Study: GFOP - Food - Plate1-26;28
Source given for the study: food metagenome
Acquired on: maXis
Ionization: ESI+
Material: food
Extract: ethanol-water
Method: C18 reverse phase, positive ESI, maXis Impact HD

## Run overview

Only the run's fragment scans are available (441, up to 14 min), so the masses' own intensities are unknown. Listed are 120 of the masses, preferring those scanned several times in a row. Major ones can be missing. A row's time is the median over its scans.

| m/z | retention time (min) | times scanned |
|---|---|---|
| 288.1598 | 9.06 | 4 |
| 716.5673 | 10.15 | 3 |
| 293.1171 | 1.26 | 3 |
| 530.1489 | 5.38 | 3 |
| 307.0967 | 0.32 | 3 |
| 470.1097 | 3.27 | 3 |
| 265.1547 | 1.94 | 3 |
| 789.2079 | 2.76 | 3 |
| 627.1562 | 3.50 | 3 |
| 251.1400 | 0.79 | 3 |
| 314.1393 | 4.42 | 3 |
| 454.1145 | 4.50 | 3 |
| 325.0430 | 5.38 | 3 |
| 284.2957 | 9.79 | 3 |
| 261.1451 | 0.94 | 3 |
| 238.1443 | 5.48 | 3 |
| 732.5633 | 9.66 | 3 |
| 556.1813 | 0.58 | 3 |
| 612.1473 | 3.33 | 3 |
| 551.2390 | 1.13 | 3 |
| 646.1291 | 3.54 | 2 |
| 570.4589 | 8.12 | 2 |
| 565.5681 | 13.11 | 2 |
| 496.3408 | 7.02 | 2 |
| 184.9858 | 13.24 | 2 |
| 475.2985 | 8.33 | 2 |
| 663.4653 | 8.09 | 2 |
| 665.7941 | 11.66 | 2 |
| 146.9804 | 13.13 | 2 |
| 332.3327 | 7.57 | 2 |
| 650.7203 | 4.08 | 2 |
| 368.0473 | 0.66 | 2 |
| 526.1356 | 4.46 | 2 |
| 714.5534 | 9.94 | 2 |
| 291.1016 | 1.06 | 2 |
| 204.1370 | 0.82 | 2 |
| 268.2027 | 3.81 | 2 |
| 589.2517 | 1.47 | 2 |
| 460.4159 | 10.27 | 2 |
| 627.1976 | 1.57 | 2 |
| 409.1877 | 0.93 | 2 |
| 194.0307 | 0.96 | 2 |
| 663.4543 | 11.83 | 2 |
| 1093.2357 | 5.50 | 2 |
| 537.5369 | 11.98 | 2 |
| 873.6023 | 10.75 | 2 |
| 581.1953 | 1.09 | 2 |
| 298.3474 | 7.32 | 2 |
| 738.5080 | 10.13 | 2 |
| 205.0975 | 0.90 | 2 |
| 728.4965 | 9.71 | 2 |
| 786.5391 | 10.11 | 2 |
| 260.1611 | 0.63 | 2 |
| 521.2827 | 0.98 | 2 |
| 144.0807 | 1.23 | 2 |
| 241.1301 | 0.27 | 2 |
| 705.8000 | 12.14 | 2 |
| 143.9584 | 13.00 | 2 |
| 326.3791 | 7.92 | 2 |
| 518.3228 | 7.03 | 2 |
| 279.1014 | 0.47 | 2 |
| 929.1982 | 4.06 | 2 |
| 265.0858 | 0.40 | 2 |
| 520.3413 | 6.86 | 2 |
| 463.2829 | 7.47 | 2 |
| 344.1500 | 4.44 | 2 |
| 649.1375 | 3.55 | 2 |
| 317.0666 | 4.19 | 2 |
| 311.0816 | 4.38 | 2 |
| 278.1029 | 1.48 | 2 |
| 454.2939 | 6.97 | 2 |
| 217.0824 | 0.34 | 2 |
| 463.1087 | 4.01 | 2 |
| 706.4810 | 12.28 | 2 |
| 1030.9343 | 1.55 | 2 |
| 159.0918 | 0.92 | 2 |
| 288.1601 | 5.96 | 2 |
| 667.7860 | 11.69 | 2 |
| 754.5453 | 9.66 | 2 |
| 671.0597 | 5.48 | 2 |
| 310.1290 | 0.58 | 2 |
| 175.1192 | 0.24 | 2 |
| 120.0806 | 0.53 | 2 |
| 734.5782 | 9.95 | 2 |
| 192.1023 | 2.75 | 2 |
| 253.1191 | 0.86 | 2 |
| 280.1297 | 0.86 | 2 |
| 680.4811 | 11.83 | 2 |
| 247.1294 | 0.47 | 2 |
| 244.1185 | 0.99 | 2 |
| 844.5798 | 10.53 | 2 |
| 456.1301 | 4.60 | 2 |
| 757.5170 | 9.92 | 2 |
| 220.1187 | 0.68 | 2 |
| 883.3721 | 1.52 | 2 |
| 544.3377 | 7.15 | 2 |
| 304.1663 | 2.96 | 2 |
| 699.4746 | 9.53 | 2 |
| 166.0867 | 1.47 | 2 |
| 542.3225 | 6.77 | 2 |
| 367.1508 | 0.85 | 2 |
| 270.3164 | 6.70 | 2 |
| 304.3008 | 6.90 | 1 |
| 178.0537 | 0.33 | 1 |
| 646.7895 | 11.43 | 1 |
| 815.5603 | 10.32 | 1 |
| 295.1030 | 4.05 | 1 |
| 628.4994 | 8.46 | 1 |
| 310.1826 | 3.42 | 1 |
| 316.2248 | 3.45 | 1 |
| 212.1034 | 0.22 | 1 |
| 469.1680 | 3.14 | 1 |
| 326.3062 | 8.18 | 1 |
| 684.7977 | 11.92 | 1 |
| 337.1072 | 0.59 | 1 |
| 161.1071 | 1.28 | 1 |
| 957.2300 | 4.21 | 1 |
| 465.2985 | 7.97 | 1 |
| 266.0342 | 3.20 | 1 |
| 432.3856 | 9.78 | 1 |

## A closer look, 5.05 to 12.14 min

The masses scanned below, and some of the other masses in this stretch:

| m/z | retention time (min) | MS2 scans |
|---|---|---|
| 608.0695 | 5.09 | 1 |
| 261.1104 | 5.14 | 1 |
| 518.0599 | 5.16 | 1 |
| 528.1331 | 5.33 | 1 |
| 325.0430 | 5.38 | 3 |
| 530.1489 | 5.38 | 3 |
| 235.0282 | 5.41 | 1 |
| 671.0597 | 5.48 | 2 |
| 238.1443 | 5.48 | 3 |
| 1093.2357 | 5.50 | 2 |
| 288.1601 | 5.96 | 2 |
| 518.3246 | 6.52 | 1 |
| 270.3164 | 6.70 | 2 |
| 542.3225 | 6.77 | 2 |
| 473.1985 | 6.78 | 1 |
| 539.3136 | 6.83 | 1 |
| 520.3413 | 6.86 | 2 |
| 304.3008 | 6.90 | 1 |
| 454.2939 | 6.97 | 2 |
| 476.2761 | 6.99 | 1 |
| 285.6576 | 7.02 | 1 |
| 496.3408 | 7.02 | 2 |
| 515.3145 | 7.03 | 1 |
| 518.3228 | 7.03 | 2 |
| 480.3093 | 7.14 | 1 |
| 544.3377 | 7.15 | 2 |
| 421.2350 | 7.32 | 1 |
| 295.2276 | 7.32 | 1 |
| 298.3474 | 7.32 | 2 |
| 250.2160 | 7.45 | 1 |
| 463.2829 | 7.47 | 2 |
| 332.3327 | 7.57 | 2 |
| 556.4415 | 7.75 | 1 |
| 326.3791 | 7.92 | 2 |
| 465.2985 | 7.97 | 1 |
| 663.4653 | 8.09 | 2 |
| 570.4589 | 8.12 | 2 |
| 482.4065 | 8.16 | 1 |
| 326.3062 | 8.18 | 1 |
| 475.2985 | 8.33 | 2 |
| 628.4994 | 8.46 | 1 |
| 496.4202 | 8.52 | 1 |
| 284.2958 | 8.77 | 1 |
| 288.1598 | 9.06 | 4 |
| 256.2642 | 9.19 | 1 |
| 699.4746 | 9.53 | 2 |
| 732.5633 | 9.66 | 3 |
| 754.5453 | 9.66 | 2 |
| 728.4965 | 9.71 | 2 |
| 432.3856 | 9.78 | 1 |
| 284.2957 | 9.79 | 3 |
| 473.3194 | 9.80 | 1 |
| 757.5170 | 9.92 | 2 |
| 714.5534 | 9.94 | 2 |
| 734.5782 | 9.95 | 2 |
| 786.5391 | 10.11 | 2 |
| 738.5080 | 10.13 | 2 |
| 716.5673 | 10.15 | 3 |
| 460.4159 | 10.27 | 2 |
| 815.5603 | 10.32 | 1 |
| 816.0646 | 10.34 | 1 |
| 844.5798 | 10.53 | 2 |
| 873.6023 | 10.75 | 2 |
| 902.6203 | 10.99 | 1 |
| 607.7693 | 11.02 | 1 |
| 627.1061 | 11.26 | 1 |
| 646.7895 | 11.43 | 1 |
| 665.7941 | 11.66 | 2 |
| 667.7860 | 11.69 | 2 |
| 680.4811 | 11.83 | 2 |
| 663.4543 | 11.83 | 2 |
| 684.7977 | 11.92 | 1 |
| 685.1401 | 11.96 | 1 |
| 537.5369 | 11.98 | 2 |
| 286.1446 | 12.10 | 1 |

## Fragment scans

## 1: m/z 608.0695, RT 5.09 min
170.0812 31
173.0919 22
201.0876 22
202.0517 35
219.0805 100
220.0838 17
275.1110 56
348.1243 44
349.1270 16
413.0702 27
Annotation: Fragments with one fitting formula: 173.0919 C7H13N2O3+, 170.0812 C8H12NO3+.

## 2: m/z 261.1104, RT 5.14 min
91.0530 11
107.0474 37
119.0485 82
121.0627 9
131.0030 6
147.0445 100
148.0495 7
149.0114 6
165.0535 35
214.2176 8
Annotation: Ion C13H18NaO4+, likely [M+Na]+ of C13H18O4; structure open. Another ion of the same compound would help confirm this.
Fragment ions: 147.0445 C9H7O2+; 121.0627 C6H10NaO+; 119.0485 C8H7O+; 107.0474 C5H8NaO+

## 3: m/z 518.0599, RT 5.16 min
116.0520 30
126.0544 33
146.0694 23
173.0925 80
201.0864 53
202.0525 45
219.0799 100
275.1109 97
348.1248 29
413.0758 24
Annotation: Fragments with one fitting formula: 173.0925 C7H13N2O3+.

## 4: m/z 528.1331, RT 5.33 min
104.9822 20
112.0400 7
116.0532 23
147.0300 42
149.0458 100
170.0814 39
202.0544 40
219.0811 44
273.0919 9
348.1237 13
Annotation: Fragments with one fitting formula: 170.0814 C8H12NO3+, 149.0458 C6H5N4O+.

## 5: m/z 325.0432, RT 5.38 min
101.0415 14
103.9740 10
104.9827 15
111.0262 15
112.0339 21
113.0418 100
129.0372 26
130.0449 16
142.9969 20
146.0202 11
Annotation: Ranked ion formulas (unconfirmed): C12H13N4O3S2+, score 0.39.

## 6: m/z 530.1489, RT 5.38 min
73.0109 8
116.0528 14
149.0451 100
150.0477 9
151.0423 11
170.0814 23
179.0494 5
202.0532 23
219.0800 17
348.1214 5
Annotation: Reads as siloxane background ion.

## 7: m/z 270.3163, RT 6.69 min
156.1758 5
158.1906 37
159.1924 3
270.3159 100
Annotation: [M]+ of C18H40N, probably Dimethyldioctylammonium, CCCCCCCC[N+](C)(C)CCCCCCCC. Class: Organonitrogen compounds.
Candidates for C18H40N [M]+, with the chance of each: 0.83 Dimethyldioctylammonium, CCCCCCCC[N+](C)(C)CCCCCCCC; 0.17 other
Fragment ions: 270.3159 precursor; 158.1906 C10H24N+

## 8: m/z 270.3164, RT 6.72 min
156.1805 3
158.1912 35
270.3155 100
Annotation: [M]+ of C18H40N, probably Dimethyldioctylammonium, CCCCCCCC[N+](C)(C)CCCCCCCC. Class: Organonitrogen compounds. A better scan would help confirm this.
Candidates for C18H40N [M]+, with the chance of each: 0.77 Dimethyldioctylammonium, CCCCCCCC[N+](C)(C)CCCCCCCC; 0.23 other
Fragment ions: 270.3155 precursor; 158.1912 C10H24N+

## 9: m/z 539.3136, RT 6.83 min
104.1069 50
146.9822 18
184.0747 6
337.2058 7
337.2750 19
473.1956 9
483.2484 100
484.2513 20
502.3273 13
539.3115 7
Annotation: Fragments with one fitting formula: 104.1069 C5H14NO+. Often a marker: 104.1069 (choline); isomers are possible.

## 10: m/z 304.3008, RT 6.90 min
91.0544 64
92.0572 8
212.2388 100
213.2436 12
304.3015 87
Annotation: Ion formula C21H38N+; adduct and structure open. A better scan would help confirm this.

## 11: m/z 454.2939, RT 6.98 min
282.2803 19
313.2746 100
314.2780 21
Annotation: Fragments are those of a lysophosphatidylethanolamine. Mass fits LPE 16:0, C21H44NO7P, as [M+H]+.
Fragment ions: 313.2746 C19H37O3+

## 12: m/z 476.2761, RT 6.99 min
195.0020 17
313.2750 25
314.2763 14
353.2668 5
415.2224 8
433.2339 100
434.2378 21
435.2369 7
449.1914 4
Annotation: Appears at about the same time as scan 11, and together they fit one molecule, C21H44NO7P, as [M+H]+ there and [M+Na]+ here. Tentatively the lipid LPE 16:0 (C21H44NO7P, [M+Na]+).
Fragment ions: 433.2339 C19H39NaO7P+; 415.2224 C19H37NaO6P+; 353.2668 C19H38NaO4+; 195.0020 C3H9NaO6P+

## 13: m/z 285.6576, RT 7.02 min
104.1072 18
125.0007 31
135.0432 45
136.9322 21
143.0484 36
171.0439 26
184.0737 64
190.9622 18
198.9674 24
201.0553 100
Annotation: Unknown.

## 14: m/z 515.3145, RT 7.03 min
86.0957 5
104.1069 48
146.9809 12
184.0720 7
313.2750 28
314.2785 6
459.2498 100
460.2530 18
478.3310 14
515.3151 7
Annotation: Neutral losses: C4H8 to 459.2498. Fragments with one fitting formula: 104.1069 C5H14NO+. Often a marker: 104.1069 (choline); isomers are possible.

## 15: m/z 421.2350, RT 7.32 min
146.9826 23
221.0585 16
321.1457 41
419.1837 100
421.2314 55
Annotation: Best ion formula, uncertain: C18H39NaO7P+. A better scan would help confirm this.

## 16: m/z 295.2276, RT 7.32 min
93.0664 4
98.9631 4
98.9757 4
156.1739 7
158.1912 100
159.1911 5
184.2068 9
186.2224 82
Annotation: Ion formula C18H31O3+; adduct and structure open. A better scan would help confirm this. Much of the strong signal is not assigned to this ion.

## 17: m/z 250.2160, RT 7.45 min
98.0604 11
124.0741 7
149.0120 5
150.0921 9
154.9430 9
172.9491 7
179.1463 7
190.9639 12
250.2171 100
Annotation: Best ion formula, uncertain: C16H28NO+. A better scan would help confirm this.

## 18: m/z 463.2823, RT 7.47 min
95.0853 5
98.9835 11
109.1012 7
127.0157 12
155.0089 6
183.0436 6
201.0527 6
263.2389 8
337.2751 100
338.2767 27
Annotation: Ion formula C23H44O7P+; adduct and structure open.

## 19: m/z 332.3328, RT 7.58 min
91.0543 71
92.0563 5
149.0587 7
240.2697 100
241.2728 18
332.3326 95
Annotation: Ion formula C23H42N+; adduct and structure open. A better scan would help confirm this.

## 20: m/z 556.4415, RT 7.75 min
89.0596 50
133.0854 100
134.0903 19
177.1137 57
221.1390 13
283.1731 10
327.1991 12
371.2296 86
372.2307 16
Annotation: Ion formula C28H62NO9+; adduct and structure open. A better scan would help confirm this.

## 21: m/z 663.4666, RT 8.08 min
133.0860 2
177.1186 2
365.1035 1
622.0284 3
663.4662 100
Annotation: Best ion formula, uncertain: C33H68NaO11+. Another ion of the same compound would help confirm this.

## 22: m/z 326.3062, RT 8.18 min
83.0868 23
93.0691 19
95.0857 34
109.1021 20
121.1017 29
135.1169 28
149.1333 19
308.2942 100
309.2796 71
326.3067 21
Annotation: Tentatively the lipid NAE 18:1 (C20H39NO2, [M+H]+).
Fragment ions: 326.3067 precursor; 309.2796 C20H37O2+; 308.2942 C20H38NO+; 149.1333 C11H17+; 135.1169 C10H15+; 121.1017 C9H13+; 109.1021 C8H13+; 95.0857 C7H11+; 93.0691 C7H9+

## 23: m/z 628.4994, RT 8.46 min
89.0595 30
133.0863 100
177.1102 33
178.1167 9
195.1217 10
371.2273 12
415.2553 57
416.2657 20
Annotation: Ion C32H70NO10+, likely [M+NH4]+ of C32H66O10; structure open.
Candidates for C32H66O10 [M+NH4]+, with the chance of each: 0.29 CCCCCCCCCCCCCCOCCOCCOCCOCCOCCOCCOCCOCCOCCO; 0.04 CCCCCCCCCCCCC(C)OCCOCCOCCOCCOCCOCCOCCOCCOCCO (in silico); 0.67 other
Fragment ions: 371.2273 C16H35O9+; 195.1217 C8H19O5+; 133.0863 C6H13O3+; 89.0595 C4H9O2+

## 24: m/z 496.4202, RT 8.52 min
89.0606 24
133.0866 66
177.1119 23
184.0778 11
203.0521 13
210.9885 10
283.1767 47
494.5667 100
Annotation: Ion C26H58NO7+, likely [M+NH4]+ of C26H54O7; structure open.

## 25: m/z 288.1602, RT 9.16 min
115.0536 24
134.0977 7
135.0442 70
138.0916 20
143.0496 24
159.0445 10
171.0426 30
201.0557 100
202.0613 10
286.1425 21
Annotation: Ion C17H22NO3+, likely [M+H]+ of C17H21NO3; structure open.

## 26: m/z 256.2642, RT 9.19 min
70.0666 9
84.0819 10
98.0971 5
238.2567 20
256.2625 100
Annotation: Ion formula C16H34NO+; adduct and structure open. A better scan would help confirm this.

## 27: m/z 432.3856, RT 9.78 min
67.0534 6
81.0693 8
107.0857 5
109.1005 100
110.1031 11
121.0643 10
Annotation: Fragments with one fitting formula: 121.0643 C8H9O+, 81.0693 C6H9+.

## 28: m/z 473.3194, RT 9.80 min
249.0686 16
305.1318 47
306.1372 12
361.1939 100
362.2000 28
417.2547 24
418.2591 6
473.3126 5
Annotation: Ion C29H46O3P+, likely [M+H]+ of C29H45O3P; structure open.

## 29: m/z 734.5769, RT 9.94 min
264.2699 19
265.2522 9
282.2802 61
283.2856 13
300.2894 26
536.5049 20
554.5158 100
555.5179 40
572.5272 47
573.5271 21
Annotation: Ion C40H80NO10+, likely [M+H]+ of C40H79NO10; structure open.

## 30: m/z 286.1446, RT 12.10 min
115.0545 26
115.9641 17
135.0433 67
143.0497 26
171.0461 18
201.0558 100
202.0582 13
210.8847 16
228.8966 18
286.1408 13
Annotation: Best ion formula, uncertain: C17H20NO3+. This spectrum alone may not be enough to confirm it.

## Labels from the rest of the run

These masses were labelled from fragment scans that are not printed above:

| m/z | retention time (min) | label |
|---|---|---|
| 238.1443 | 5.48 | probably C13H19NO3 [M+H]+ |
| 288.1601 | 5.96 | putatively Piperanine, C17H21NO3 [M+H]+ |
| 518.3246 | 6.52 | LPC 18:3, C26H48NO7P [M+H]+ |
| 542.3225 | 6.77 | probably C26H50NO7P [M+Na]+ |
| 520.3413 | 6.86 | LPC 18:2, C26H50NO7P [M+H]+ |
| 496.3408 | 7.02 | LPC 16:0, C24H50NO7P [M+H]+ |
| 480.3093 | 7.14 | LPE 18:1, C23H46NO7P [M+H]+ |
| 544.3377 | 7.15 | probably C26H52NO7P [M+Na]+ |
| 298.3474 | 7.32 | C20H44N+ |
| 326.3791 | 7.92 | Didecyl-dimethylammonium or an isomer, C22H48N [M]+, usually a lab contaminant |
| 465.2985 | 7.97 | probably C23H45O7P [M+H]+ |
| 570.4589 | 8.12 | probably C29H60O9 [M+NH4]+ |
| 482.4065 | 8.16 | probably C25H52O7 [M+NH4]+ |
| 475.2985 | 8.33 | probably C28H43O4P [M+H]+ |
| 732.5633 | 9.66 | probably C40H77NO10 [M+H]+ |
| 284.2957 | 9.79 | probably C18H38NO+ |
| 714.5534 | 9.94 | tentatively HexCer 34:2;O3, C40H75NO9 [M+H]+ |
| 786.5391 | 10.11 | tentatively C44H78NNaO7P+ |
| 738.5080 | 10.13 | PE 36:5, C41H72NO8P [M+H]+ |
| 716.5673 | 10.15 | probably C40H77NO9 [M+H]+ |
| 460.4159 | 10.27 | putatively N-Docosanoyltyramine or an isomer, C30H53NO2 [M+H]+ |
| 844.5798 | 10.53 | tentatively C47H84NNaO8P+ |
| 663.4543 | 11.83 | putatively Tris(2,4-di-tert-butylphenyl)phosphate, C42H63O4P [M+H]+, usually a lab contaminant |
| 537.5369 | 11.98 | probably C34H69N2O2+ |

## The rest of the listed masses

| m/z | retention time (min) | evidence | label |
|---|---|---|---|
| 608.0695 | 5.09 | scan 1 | unknown |
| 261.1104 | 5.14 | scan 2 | probably C13H18O4 [M+Na]+ |
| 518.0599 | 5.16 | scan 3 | unknown |
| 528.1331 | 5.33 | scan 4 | unknown |
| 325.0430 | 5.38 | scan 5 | unknown |
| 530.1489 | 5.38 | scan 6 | probably a siloxane background ion |
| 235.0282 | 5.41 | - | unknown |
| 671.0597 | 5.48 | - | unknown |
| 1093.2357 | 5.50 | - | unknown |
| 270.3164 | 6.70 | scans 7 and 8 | likely Dimethyldioctylammonium, C18H40N [M]+, usually a lab contaminant |
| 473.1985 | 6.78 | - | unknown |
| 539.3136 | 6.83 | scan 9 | unknown |
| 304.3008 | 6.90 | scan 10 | probably C21H38N+ |
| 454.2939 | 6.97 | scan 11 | LPE 16:0, C21H44NO7P [M+H]+ |
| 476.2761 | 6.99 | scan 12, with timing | probably [M+Na]+ of the molecule that gives 454.2939 (LPE 16:0) |
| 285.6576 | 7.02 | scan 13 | unknown |
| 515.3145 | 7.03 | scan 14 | unknown |
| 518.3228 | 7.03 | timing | probably [M+Na]+ of the molecule that gives 496.3408 (LPC 16:0) |
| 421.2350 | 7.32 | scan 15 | tentatively C18H39NaO7P+ |
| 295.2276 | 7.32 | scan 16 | probably C18H31O3+ (the spectrum may be mixed) |
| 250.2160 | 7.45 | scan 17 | tentatively C16H28NO+ |
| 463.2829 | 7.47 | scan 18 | probably C23H44O7P+ |
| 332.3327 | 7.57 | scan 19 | probably C23H42N+ |
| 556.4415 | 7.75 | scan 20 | probably C28H62NO9+ |
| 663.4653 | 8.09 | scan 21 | tentatively C33H68NaO11+ |
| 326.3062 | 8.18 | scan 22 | tentatively NAE 18:1, C20H39NO2 [M+H]+ |
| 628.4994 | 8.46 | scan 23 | probably C32H66O10 [M+NH4]+ |
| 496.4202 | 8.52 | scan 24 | probably C26H54O7 [M+NH4]+ |
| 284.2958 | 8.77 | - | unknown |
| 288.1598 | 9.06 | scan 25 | probably C17H21NO3 [M+H]+ |
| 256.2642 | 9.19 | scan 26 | probably C16H34NO+ |
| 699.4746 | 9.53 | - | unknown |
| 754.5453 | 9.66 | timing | probably [M+Na]+ of the molecule that gives 732.5633 (C40H77NO10) |
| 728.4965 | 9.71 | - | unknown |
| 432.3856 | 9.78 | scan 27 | unknown |
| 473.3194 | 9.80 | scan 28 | probably C29H45O3P [M+H]+ |
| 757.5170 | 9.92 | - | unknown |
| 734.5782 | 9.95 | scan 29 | probably C40H79NO10 [M+H]+ |
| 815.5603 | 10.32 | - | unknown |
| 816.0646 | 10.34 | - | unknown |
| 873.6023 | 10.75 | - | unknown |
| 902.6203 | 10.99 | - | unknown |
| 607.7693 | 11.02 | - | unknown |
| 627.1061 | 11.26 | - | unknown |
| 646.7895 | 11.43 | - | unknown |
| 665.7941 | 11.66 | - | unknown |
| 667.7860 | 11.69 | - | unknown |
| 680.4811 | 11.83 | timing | probably [M+NH4]+ of the molecule that gives 663.4543 (putatively Tris(2,4-di-tert-butylphenyl)phosphate), usually a lab contaminant |
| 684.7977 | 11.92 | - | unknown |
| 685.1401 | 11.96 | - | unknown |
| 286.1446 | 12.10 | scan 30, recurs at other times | tentatively C17H20NO3+ (perhaps background, or a peak's tail) |

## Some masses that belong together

- At 6.97 min, 2 masses probably come from one molecule, LPE 16:0 (C21H44NO7P): 454.2939 [M+H]+ and 476.2761 [M+Na]+.
- At 7.02 min, 2 masses probably come from one molecule, LPC 16:0 (C24H50NO7P): 496.3408 [M+H]+ and 518.3228 [M+Na]+.
- At 9.66 min, 2 masses probably come from one molecule, C40H77NO10: 732.5633 [M+H]+ and 754.5453 [M+Na]+.
- At 11.83 min, 2 masses probably come from one molecule, putatively Tris(2,4-di-tert-butylphenyl)phosphate (C42H63O4P), usually a lab contaminant: 663.4543 [M+H]+ and 680.4811 [M+NH4]+.